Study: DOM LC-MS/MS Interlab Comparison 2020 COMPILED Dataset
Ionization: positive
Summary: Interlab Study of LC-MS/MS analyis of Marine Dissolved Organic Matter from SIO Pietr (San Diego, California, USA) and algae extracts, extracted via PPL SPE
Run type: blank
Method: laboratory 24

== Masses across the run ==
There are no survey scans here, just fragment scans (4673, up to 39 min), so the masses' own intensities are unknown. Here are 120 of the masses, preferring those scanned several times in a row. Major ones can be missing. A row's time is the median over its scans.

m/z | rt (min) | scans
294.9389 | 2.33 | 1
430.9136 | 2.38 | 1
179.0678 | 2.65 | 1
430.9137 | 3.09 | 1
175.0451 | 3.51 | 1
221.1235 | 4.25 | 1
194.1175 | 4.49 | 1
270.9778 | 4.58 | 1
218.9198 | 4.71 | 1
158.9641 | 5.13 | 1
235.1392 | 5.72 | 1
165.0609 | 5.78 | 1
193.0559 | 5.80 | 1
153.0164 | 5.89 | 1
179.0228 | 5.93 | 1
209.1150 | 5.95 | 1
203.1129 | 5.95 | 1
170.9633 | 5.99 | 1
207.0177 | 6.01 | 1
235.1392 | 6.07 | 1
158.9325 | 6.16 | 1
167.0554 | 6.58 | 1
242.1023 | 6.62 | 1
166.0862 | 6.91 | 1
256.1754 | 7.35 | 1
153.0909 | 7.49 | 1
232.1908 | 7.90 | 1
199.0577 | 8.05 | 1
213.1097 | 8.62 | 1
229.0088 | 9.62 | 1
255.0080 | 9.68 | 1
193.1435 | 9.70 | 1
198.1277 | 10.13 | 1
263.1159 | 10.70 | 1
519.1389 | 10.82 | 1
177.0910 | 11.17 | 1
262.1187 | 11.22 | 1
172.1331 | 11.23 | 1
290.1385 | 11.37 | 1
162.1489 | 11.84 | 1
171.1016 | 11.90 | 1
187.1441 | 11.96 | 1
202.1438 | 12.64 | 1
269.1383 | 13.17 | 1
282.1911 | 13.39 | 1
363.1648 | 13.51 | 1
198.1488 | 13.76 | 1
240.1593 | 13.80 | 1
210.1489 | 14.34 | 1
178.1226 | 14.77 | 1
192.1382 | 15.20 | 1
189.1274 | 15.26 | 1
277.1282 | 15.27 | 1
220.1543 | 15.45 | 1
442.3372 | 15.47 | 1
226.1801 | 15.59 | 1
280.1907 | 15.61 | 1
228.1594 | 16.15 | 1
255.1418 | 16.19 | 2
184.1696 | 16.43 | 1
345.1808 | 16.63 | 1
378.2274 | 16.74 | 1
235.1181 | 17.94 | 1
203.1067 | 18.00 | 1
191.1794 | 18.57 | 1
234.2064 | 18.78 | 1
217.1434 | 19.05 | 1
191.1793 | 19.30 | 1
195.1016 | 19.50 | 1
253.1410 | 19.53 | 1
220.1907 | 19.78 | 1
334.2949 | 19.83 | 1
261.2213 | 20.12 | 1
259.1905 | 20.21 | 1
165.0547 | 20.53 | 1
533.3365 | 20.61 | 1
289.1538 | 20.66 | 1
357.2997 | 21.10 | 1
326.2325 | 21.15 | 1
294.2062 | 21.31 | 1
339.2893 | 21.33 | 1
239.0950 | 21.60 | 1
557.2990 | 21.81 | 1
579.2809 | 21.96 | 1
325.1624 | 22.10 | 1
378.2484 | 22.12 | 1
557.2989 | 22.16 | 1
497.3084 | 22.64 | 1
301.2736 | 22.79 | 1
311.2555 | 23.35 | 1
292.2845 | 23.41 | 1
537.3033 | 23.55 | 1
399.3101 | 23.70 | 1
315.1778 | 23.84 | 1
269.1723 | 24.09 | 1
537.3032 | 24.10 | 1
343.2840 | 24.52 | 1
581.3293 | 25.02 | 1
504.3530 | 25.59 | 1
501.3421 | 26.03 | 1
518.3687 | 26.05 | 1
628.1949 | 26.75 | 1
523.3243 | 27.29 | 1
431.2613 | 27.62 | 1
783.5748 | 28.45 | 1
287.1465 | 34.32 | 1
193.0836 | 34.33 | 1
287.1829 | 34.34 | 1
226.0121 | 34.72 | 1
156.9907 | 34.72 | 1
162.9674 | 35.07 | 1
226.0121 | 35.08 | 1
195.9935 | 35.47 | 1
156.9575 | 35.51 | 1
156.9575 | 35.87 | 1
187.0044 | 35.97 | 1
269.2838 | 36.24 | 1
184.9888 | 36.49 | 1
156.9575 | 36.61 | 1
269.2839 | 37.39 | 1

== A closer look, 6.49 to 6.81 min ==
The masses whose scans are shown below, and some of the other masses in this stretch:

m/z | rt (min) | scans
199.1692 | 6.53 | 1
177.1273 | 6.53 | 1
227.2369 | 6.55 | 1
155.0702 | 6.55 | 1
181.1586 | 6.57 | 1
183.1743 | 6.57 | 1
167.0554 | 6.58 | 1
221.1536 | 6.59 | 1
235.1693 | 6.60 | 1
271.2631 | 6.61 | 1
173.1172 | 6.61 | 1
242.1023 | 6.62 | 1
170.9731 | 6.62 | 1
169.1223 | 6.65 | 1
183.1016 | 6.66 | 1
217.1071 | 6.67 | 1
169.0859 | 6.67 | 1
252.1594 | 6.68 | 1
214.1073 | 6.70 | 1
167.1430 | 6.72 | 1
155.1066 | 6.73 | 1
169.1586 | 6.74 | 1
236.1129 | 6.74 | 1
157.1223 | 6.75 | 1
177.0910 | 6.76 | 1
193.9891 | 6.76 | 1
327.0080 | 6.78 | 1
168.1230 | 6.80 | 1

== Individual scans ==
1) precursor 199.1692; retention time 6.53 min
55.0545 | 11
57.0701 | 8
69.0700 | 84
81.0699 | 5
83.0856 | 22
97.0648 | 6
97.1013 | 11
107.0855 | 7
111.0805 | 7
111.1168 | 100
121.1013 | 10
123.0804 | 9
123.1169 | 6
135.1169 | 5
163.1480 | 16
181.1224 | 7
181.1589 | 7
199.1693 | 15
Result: C12H23O2+; most likely C12H22O2 as [M+H]+. No structure assigned. Confidence 0.70.
Annotated peaks:
  199.1693 C12H23O2+ precursor
  181.1589 C12H21O+ (loss of H2O)
  163.1480 C12H19+ (loss of 2 H2O)
  135.1169 C10H15+
  123.1169 C9H15+ (loss of C3H8O2)
  121.1013 C9H13+
  111.1168 C8H15+ (loss of C4H8O2)
  111.0805 C7H11O+ (loss of C5H12O)
  107.0855 C8H11+
  97.1013 C7H13+
  97.0648 C6H9O+
  83.0856 C6H11+
  81.0699 C6H9+
  69.0700 C5H9+
  57.0701 C4H9+
  55.0545 C4H7+

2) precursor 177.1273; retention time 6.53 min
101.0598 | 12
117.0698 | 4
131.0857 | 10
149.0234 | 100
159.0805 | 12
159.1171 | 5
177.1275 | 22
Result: The ion is C12H17O+. Another ion of the same compound would help confirm this. Some main peaks are unassigned, so the spectrum may be mixed.

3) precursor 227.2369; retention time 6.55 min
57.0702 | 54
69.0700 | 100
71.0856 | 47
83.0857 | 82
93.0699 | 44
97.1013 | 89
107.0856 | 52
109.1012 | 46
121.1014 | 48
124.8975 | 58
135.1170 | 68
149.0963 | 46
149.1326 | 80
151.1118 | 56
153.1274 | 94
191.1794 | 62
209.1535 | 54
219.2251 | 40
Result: C15H31O+; most likely C15H30O as [M+H]+. No structure assigned.

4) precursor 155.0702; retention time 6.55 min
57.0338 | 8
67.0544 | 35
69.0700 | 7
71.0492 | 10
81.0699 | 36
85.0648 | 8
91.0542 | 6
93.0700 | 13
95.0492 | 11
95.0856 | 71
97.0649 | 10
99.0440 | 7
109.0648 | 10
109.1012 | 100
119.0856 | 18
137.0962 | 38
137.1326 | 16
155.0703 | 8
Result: The ion is C8H11O3+. Confidence 1.00.
Annotated peaks:
  155.0703 C8H11O3+ precursor
  109.0648 C7H9O+ (loss of CH2O2)
  99.0440 C5H7O2+ (loss of C3H4O)
  97.0649 C6H9O+ (loss of C2H2O2)
  95.0492 C6H7O+ (loss of C2H4O2)
  93.0700 C7H9+ (loss of CH2O3)
  91.0542 C7H7+ (loss of CH2O2 + H2O)
  85.0648 C5H9O+ (loss of C3H2O2)
  81.0699 C6H9+ (loss of C2H2O3)
  71.0492 C4H7O+ (loss of C4H4O2)
  69.0700 C5H9+ (loss of C3H2O3)
  67.0544 C5H7+ (loss of C3H4O3)
  57.0338 C3H5O+ (loss of C5H6O2)

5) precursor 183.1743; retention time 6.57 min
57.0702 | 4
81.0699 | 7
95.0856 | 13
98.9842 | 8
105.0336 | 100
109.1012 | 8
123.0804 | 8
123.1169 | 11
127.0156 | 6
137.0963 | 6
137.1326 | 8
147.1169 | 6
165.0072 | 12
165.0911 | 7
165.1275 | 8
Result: C12H23O+; most likely C12H22O as [M+H]+. No structure assigned. Some main peaks are unassigned, so the spectrum may be mixed.

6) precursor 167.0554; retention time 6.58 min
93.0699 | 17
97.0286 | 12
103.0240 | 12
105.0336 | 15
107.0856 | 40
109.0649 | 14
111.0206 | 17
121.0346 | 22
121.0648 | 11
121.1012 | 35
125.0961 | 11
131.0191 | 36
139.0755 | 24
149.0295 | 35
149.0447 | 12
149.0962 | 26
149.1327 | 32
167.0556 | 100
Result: Precursor loses H2O to 149.0447. Fragments with one fitting formula: 149.0447 C5H9O5+. No formula scored well. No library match.

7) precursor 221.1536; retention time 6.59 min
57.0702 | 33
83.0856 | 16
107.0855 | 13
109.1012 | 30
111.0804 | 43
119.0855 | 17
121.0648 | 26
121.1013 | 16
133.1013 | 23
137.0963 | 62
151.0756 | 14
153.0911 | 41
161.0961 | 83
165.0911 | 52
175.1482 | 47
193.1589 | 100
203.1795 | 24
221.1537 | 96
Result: C14H21O2+; most likely C14H20O2 as [M+H]+. No structure assigned. Confidence 0.79.
Possible structures for C14H20O2 [M+H]+ (probability):
  2,6-Di-tert-butyl-1,4-benzoquinone, CC(C)(C)C1=CC(=O)C=C(C(C)(C)C)C1=O, p=0.16
  3,5-Di-tert-butyl-o-benzoquinone, CC(C)(C)C1=CC(=O)C(=O)C(C(C)(C)C)=C1, p=0.07
  CC(C)(C)C1=CC(=O)C(C(C)(C)C)=CC1=O, p=0.05
  something else, p=0.72
Annotated peaks:
  221.1537 C14H21O2+ precursor
  193.1589 C13H21O+ (loss of CO)
  175.1482 C13H19+ (loss of CH2O2)
  165.0911 C10H13O2+ (loss of C4H8)
  161.0961 C11H13O+ (loss of C3H8O)
  153.0911 C9H13O2+ (loss of C5H8)
  151.0756 C9H11O2+ (loss of C5H10)
  137.0963 C9H13O+ (loss of C5H8O)
  133.1013 C10H13+ (loss of C4H8O2)
  121.1013 C9H13+
  121.0648 C8H9O+
  119.0855 C9H11+
  111.0804 C7H11O+
  109.1012 C8H13+
  107.0855 C8H11+
  83.0856 C6H11+
  57.0702 C4H9+

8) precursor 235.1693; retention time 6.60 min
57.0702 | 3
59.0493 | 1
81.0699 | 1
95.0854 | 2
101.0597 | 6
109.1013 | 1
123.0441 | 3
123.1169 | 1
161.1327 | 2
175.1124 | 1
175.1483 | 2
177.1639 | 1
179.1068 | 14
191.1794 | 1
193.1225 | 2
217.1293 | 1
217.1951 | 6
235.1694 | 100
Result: C15H23O2+; most likely C15H22O2 as [M+H]+. No structure assigned. Confidence 0.96.
Annotated peaks:
  235.1694 C15H23O2+ precursor
  193.1225 C12H17O2+ (loss of C3H6)
  191.1794 C14H23+ (loss of CO2)
  179.1068 C11H15O2+ (loss of C4H8)
  177.1639 C13H21+ (loss of C2H2O2)
  175.1483 C13H19+ (loss of C2H4O2)
  175.1124 C12H15O+ (loss of C3H8O)
  161.1327 C12H17+ (loss of C3H6O2)
  123.1169 C9H15+
  123.0441 C7H7O2+
  109.1013 C8H13+
  101.0597 C5H9O2+
  95.0854 C7H11+
  81.0699 C6H9+
  59.0493 C3H7O+
  57.0702 C4H9+

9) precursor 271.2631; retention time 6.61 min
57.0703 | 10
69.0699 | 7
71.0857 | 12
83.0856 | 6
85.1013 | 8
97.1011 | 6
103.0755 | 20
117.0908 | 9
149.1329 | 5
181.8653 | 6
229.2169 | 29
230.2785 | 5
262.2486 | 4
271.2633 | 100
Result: C17H35O2+; most likely C17H34O2 as [M+H]+. No structure assigned. Confidence 0.95. Likely class: Fatty Acyls.
Possible structures for C17H34O2 [M+H]+ (probability):
  Isopropyl myristate, CCCCCCCCCCCCCC(=O)OC(C)C, p=0.19
  Propyl tetradecanoate, CCCCCCCCCCCCCC(=O)OCCC, p=0.06
  something else, p=0.75
Annotated peaks:
  271.2633 C17H35O2+ precursor
  229.2169 C14H29O2+ (loss of C3H6)
  149.1329 C11H17+
  117.0908 C6H13O2+
  103.0755 C5H11O2+
  97.1011 C7H13+
  85.1013 C6H13+
  83.0856 C6H11+
  71.0857 C5H11+
  69.0699 C5H9+
  57.0703 C4H9+

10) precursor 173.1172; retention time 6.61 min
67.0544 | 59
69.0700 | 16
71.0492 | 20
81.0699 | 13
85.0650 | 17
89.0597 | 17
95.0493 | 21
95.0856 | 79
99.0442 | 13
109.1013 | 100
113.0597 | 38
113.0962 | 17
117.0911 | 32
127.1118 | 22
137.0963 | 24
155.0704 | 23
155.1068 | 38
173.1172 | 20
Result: C9H17O3+; most likely C9H16O3 as [M+H]+. No structure assigned. Confidence 0.93.
Annotated peaks:
  173.1172 C9H17O3+ precursor
  155.1068 C9H15O2+ (loss of H2O)
  137.0963 C9H13O+ (loss of 2 H2O)
  127.1118 C8H15O+ (loss of CH2O2)
  117.0911 C6H13O2+ (loss of C3H4O)
  113.0962 C7H13O+ (loss of C2H4O2)
  113.0597 C6H9O2+ (loss of C3H8O)
  109.1013 C8H13+ (loss of CH2O2 + H2O)
  99.0442 C5H7O2+ (loss of C4H10O)
  95.0856 C7H11+ (loss of C2H6O3)
  95.0493 C6H7O+
  89.0597 C4H9O2+ (loss of C5H8O)
  85.0650 C5H9O+ (loss of C4H8O2)
  81.0699 C6H9+ (loss of C3H8O3)
  71.0492 C4H7O+
  69.0700 C5H9+
  67.0544 C5H7+

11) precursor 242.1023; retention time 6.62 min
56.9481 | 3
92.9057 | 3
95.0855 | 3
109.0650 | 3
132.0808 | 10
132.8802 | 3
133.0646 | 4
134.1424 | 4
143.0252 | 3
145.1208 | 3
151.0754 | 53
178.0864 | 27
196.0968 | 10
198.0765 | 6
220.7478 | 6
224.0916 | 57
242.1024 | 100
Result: C11H16NO5+; most likely C11H15NO5 as [M+H]+. No structure assigned. Confidence 0.84. Likely class: Carboxylic acids and derivatives.
Possible structures for C11H15NO5 [M+H]+ (probability):
  CC(=CC=O)C1CNC(C(=O)O)C1CC(=O)O, p=0.51
  something else, p=0.49
Annotated peaks:
  242.1024 C11H16NO5+ precursor
  224.0916 C11H14NO4+ (loss of H2O)
  198.0765 C9H12NO4+ (loss of C2H4O)
  196.0968 C10H14NO3+ (loss of CH2O2)
  178.0864 C10H12NO2+ (loss of CH2O2 + H2O)
  151.0754 C9H11O2+ (loss of C2H5NO3)
  133.0646 C9H9O+
  132.0808 C9H10N+
  109.0650 C7H9O+
  95.0855 C7H11+

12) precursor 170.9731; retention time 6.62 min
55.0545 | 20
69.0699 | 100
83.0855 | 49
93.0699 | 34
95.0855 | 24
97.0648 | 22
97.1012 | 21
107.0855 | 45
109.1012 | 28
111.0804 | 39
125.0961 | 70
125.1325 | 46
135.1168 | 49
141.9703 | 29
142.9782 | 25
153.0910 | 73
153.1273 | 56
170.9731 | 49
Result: Precursor loses CO to 142.9782. No formula scored well. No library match.

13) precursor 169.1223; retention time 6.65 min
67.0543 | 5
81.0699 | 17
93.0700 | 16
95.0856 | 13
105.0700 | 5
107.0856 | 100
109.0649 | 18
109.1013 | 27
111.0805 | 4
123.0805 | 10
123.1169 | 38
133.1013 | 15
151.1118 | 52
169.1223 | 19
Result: C10H17O2+; most likely C10H16O2 as [M+H]+. No structure assigned. Confidence 0.97.
Annotated peaks:
  169.1223 C10H17O2+ precursor
  151.1118 C10H15O+ (loss of H2O)
  133.1013 C10H13+ (loss of 2 H2O)
  123.1169 C9H15+ (loss of CH2O2)
  123.0805 C8H11O+ (loss of C2H6O)
  111.0805 C7H11O+ (loss of C3H6O)
  109.1013 C8H13+ (loss of C2H4O2)
  109.0649 C7H9O+ (loss of C3H8O)
  107.0856 C8H11+ (loss of C2H6O2)
  105.0700 C8H9+
  95.0856 C7H11+ (loss of C3H6O2)
  93.0700 C7H9+ (loss of C3H8O2)
  81.0699 C6H9+ (loss of C4H8O2)
  67.0543 C5H7+

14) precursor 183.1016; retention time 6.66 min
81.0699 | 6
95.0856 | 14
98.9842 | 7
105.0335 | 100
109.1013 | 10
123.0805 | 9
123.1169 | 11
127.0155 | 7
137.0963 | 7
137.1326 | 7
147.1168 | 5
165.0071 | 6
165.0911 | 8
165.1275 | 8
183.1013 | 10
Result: The ion is C10H15O3+. Confidence 0.99.
Annotated peaks:
  183.1013 C10H15O3+ precursor
  165.0911 C10H13O2+ (loss of H2O)
  137.0963 C9H13O+ (loss of CH2O2)
  123.0805 C8H11O+ (loss of C2H4O2)
  109.1013 C8H13+ (loss of C2H2O3)
  105.0335 C7H5O+
  95.0856 C7H11+ (loss of C3H4O3)
  81.0699 C6H9+

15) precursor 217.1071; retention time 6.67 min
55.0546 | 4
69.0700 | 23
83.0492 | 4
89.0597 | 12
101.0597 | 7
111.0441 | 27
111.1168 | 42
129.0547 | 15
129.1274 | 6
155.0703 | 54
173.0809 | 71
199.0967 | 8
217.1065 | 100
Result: Best ion formula, uncertain: C10H17O5+. Confidence 0.82.
Annotated peaks:
  217.1065 C10H17O5+ precursor
  199.0967 C10H15O4+ (loss of H2O)
  173.0809 C8H13O4+ (loss of C2H4O)
  155.0703 C8H11O3+ (loss of C2H6O2)
  129.1274 C8H17O+ (loss of C2O4)
  129.0547 C6H9O3+ (loss of C4H8O2)
  111.1168 C8H15+
  111.0441 C6H7O2+
  101.0597 C5H9O2+
  89.0597 C4H9O2+
  83.0492 C5H7O+
  69.0700 C5H9+
  55.0546 C4H7+

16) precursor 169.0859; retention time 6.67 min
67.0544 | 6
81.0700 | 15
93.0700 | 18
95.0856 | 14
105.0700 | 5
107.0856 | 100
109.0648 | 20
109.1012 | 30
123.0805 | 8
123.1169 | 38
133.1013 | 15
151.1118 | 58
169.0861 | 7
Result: C9H13O3+; most likely C9H12O3 as [M+H]+. No structure assigned. Confidence 0.92.
Annotated peaks:
  169.0861 C9H13O3+ precursor
  123.0805 C8H11O+ (loss of CH2O2)
  109.0648 C7H9O+ (loss of C2H4O2)
  107.0856 C8H11+ (loss of CH2O3)
  105.0700 C8H9+ (loss of CH2O2 + H2O)
  95.0856 C7H11+ (loss of C2H2O3)
  93.0700 C7H9+ (loss of C2H4O3)
  81.0700 C6H9+ (loss of C3H4O3)
  67.0544 C5H7+

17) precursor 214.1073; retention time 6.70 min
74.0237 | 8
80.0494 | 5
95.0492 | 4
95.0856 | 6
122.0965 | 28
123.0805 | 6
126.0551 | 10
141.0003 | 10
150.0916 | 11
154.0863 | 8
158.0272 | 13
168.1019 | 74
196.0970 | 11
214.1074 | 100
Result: [M+H]+ of kainic acid (C10H15NO4); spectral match. C=C(C)C1CNC(C(=O)O)C1CC(=O)O. Compound class: Organic acids and derivatives / Carboxylic acids and derivatives.
Annotated peaks:
  214.1074 C10H16NO4+ precursor
  196.0970 C10H14NO3+ (loss of H2O)
  168.1019 C9H14NO2+ (loss of CH2O2)
  154.0863 C8H12NO2+ (*C1C(C(=C)C)CNC1C(=O)O)
  150.0916 C9H12NO+ (loss of CH2O2 + H2O)
  126.0551 C6H8NO2+ (loss of C4H8O2)
  123.0805 C8H11O+ (loss of C2H5NO3)
  122.0965 C8H12N+ (loss of C2H4O4)
  95.0856 C7H11+
  80.0494 C5H6N+
  74.0237 C2H4NO2+

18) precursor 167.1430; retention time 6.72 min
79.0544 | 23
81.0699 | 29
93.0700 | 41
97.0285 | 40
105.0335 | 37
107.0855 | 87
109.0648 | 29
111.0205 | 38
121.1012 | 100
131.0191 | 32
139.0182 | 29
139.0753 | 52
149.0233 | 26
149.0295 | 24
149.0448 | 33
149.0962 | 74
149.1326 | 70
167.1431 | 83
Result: The ion is C11H19O+. Confidence 1.00.
Annotated peaks:
  167.1431 C11H19O+ precursor
  149.1326 C11H17+ (loss of H2O)
  121.1012 C9H13+ (loss of C2H6O)
  109.0648 C7H9O+ (loss of C4H10)
  107.0855 C8H11+ (loss of C3H8O)
  93.0700 C7H9+ (loss of C4H10O)
  81.0699 C6H9+ (loss of C5H10O)
  79.0544 C6H7+ (loss of C5H12O)

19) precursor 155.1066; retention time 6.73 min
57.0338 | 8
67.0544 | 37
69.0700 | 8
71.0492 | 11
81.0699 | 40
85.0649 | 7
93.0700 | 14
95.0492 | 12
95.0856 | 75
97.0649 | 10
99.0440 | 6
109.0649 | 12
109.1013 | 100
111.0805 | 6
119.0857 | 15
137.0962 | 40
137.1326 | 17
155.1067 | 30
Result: The ion is C9H15O2+. Confidence 1.00.
Annotated peaks:
  155.1067 C9H15O2+ precursor
  137.0962 C9H13O+ (loss of H2O)
  119.0857 C9H11+ (loss of 2 H2O)
  111.0805 C7H11O+ (loss of C2H4O)
  109.1013 C8H13+ (loss of CH2O2)
  109.0649 C7H9O+ (loss of C2H6O)
  99.0440 C5H7O2+ (loss of C4H8)
  97.0649 C6H9O+ (loss of C3H6O)
  95.0856 C7H11+ (loss of C2H4O2)
  95.0492 C6H7O+ (loss of C3H8O)
  93.0700 C7H9+ (loss of C2H6O2)
  85.0649 C5H9O+ (loss of C4H6O)
  81.0699 C6H9+ (loss of C3H6O2)
  71.0492 C4H7O+ (loss of C5H8O)
  69.0700 C5H9+ (loss of C4H6O2)
  67.0544 C5H7+ (loss of C4H8O2)
  57.0338 C3H5O+ (loss of C6H10O)

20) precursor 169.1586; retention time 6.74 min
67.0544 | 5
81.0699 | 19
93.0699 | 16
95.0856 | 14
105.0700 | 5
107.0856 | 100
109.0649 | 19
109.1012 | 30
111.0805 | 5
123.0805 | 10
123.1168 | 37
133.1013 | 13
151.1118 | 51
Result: C11H21O+; most likely C11H20O as [M+H]+. No structure assigned. Confidence 0.90.
Annotated peaks:
  123.1168 C9H15+ (loss of C2H6O)
  111.0805 C7H11O+ (loss of C4H10)
  109.1012 C8H13+ (loss of C3H8O)
  107.0856 C8H11+
  95.0856 C7H11+ (loss of C4H10O)
  81.0699 C6H9+ (loss of C5H12O)
  67.0544 C5H7+

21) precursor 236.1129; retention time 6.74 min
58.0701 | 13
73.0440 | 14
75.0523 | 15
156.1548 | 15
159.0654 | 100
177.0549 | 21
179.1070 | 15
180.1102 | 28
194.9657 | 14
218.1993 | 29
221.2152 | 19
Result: Tentatively triacetin, CC(=O)OCC(COC(C)=O)OC(C)=O (C9H14O6, [M+NH4]+).

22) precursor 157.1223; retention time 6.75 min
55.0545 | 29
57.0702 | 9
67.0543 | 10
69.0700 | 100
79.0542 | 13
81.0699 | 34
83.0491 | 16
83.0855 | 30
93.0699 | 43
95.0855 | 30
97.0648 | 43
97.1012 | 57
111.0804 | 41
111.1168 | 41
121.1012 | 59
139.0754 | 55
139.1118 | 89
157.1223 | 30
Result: C9H17O2+; most likely C9H16O2 as [M+H]+. No structure assigned. Confidence 0.93. Likely class: Lactones.
Possible structures for C9H16O2 [M+H]+ (probability):
  Delta-nonalactone, CCCCC1CCCC(=O)O1, p=0.10
  Allyl hexanoate, C=CCOC(=O)CCCCC, p=0.08
  Hept-trans-2-en-1-yl acetate, CCCCC=CCOC(C)=O, p=0.06
  8-ethyloxocan-2-one, CCC1CCCCCC(=O)O1, p=0.06
  -Nonanolactone, CCCCCC1CCC(=O)O1, p=0.05
  something else, p=0.65
Annotated peaks:
  157.1223 C9H17O2+ precursor
  139.1118 C9H15O+ (loss of H2O)
  121.1012 C9H13+ (loss of 2 H2O)
  111.1168 C8H15+ (loss of CH2O2)
  111.0804 C7H11O+ (loss of C2H6O)
  97.1012 C7H13+ (loss of C2H4O2)
  97.0648 C6H9O+ (loss of C3H8O)
  95.0855 C7H11+ (loss of C2H6O2)
  93.0699 C7H9+
  83.0855 C6H11+ (loss of C3H6O2)
  83.0491 C5H7O+ (loss of C4H10O)
  81.0699 C6H9+ (loss of C3H8O2)
  79.0542 C6H7+
  69.0700 C5H9+ (loss of C4H8O2)
  67.0543 C5H7+ (loss of C4H10O2)
  57.0702 C4H9+
  55.0545 C4H7+

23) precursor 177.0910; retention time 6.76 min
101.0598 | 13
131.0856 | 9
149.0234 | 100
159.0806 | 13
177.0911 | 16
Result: The ion is C11H13O2+. Some main peaks are unassigned, so the spectrum may be mixed.

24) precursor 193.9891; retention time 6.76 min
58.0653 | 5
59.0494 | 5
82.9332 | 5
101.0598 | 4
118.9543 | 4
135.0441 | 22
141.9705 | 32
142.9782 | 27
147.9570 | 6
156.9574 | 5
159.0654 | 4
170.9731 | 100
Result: Likely inorganic or metal-containing ion. Confidence 0.80.

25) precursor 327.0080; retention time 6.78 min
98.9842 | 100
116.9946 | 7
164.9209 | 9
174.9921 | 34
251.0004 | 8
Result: Best ion formula, uncertain: C9H19Cl3O4P+. This spectrum alone may not be enough to confirm it. Confidence 0.81.

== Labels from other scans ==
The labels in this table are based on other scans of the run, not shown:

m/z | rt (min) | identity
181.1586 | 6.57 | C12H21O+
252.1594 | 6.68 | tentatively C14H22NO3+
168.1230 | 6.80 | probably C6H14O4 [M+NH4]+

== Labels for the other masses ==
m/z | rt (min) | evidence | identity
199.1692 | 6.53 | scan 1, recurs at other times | probably C12H22O2 [M+H]+ (perhaps background, or a peak's tail)
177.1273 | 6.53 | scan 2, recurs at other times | probably C12H17O+ (the spectrum may be mixed) (perhaps background, or a peak's tail)
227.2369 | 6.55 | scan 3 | probably C15H30O [M+H]+
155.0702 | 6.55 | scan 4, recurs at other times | C8H11O3+ (perhaps background, or a peak's tail)
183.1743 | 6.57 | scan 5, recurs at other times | probably C12H22O [M+H]+ (the spectrum may be mixed) (perhaps background, or a peak's tail)
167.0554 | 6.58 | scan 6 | not assigned
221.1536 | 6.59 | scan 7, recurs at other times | probably C14H20O2 [M+H]+ (perhaps background, or a peak's tail)
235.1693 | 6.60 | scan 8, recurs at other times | probably C15H22O2 [M+H]+ (perhaps background, or a peak's tail)
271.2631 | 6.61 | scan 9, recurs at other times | probably C17H34O2 [M+H]+ (perhaps background, or a peak's tail)
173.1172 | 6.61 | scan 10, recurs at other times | probably C9H16O3 [M+H]+ (perhaps background, or a peak's tail)
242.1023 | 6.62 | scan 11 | probably C11H15NO5 [M+H]+
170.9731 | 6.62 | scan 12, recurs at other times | not assigned (perhaps background, or a peak's tail)
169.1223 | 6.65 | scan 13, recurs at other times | probably C10H16O2 [M+H]+ (perhaps background, or a peak's tail)
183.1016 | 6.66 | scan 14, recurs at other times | C10H15O3+ (perhaps background, or a peak's tail)
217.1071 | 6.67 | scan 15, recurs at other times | tentatively C10H17O5+ (perhaps background, or a peak's tail)
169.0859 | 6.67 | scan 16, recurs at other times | probably C9H12O3 [M+H]+ (perhaps background, or a peak's tail)
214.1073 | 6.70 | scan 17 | putatively kainic acid, C10H15NO4 [M+H]+
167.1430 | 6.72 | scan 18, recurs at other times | C11H19O+ (perhaps background, or a peak's tail)
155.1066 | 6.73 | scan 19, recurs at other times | C9H15O2+ (perhaps background, or a peak's tail)
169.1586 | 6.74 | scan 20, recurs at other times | probably C11H20O [M+H]+ (perhaps background, or a peak's tail)
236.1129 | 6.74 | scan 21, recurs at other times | tentatively triacetin, C9H14O6 [M+NH4]+ (perhaps background, or a peak's tail)
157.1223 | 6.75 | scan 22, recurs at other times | probably C9H16O2 [M+H]+ (perhaps background, or a peak's tail)
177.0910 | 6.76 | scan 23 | probably C11H13O2+ (the spectrum may be mixed)
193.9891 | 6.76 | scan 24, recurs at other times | probably an inorganic or metal-containing ion (perhaps background, or a peak's tail)
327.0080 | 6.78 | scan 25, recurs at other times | tentatively C9H19Cl3O4P+ (perhaps background, or a peak's tail)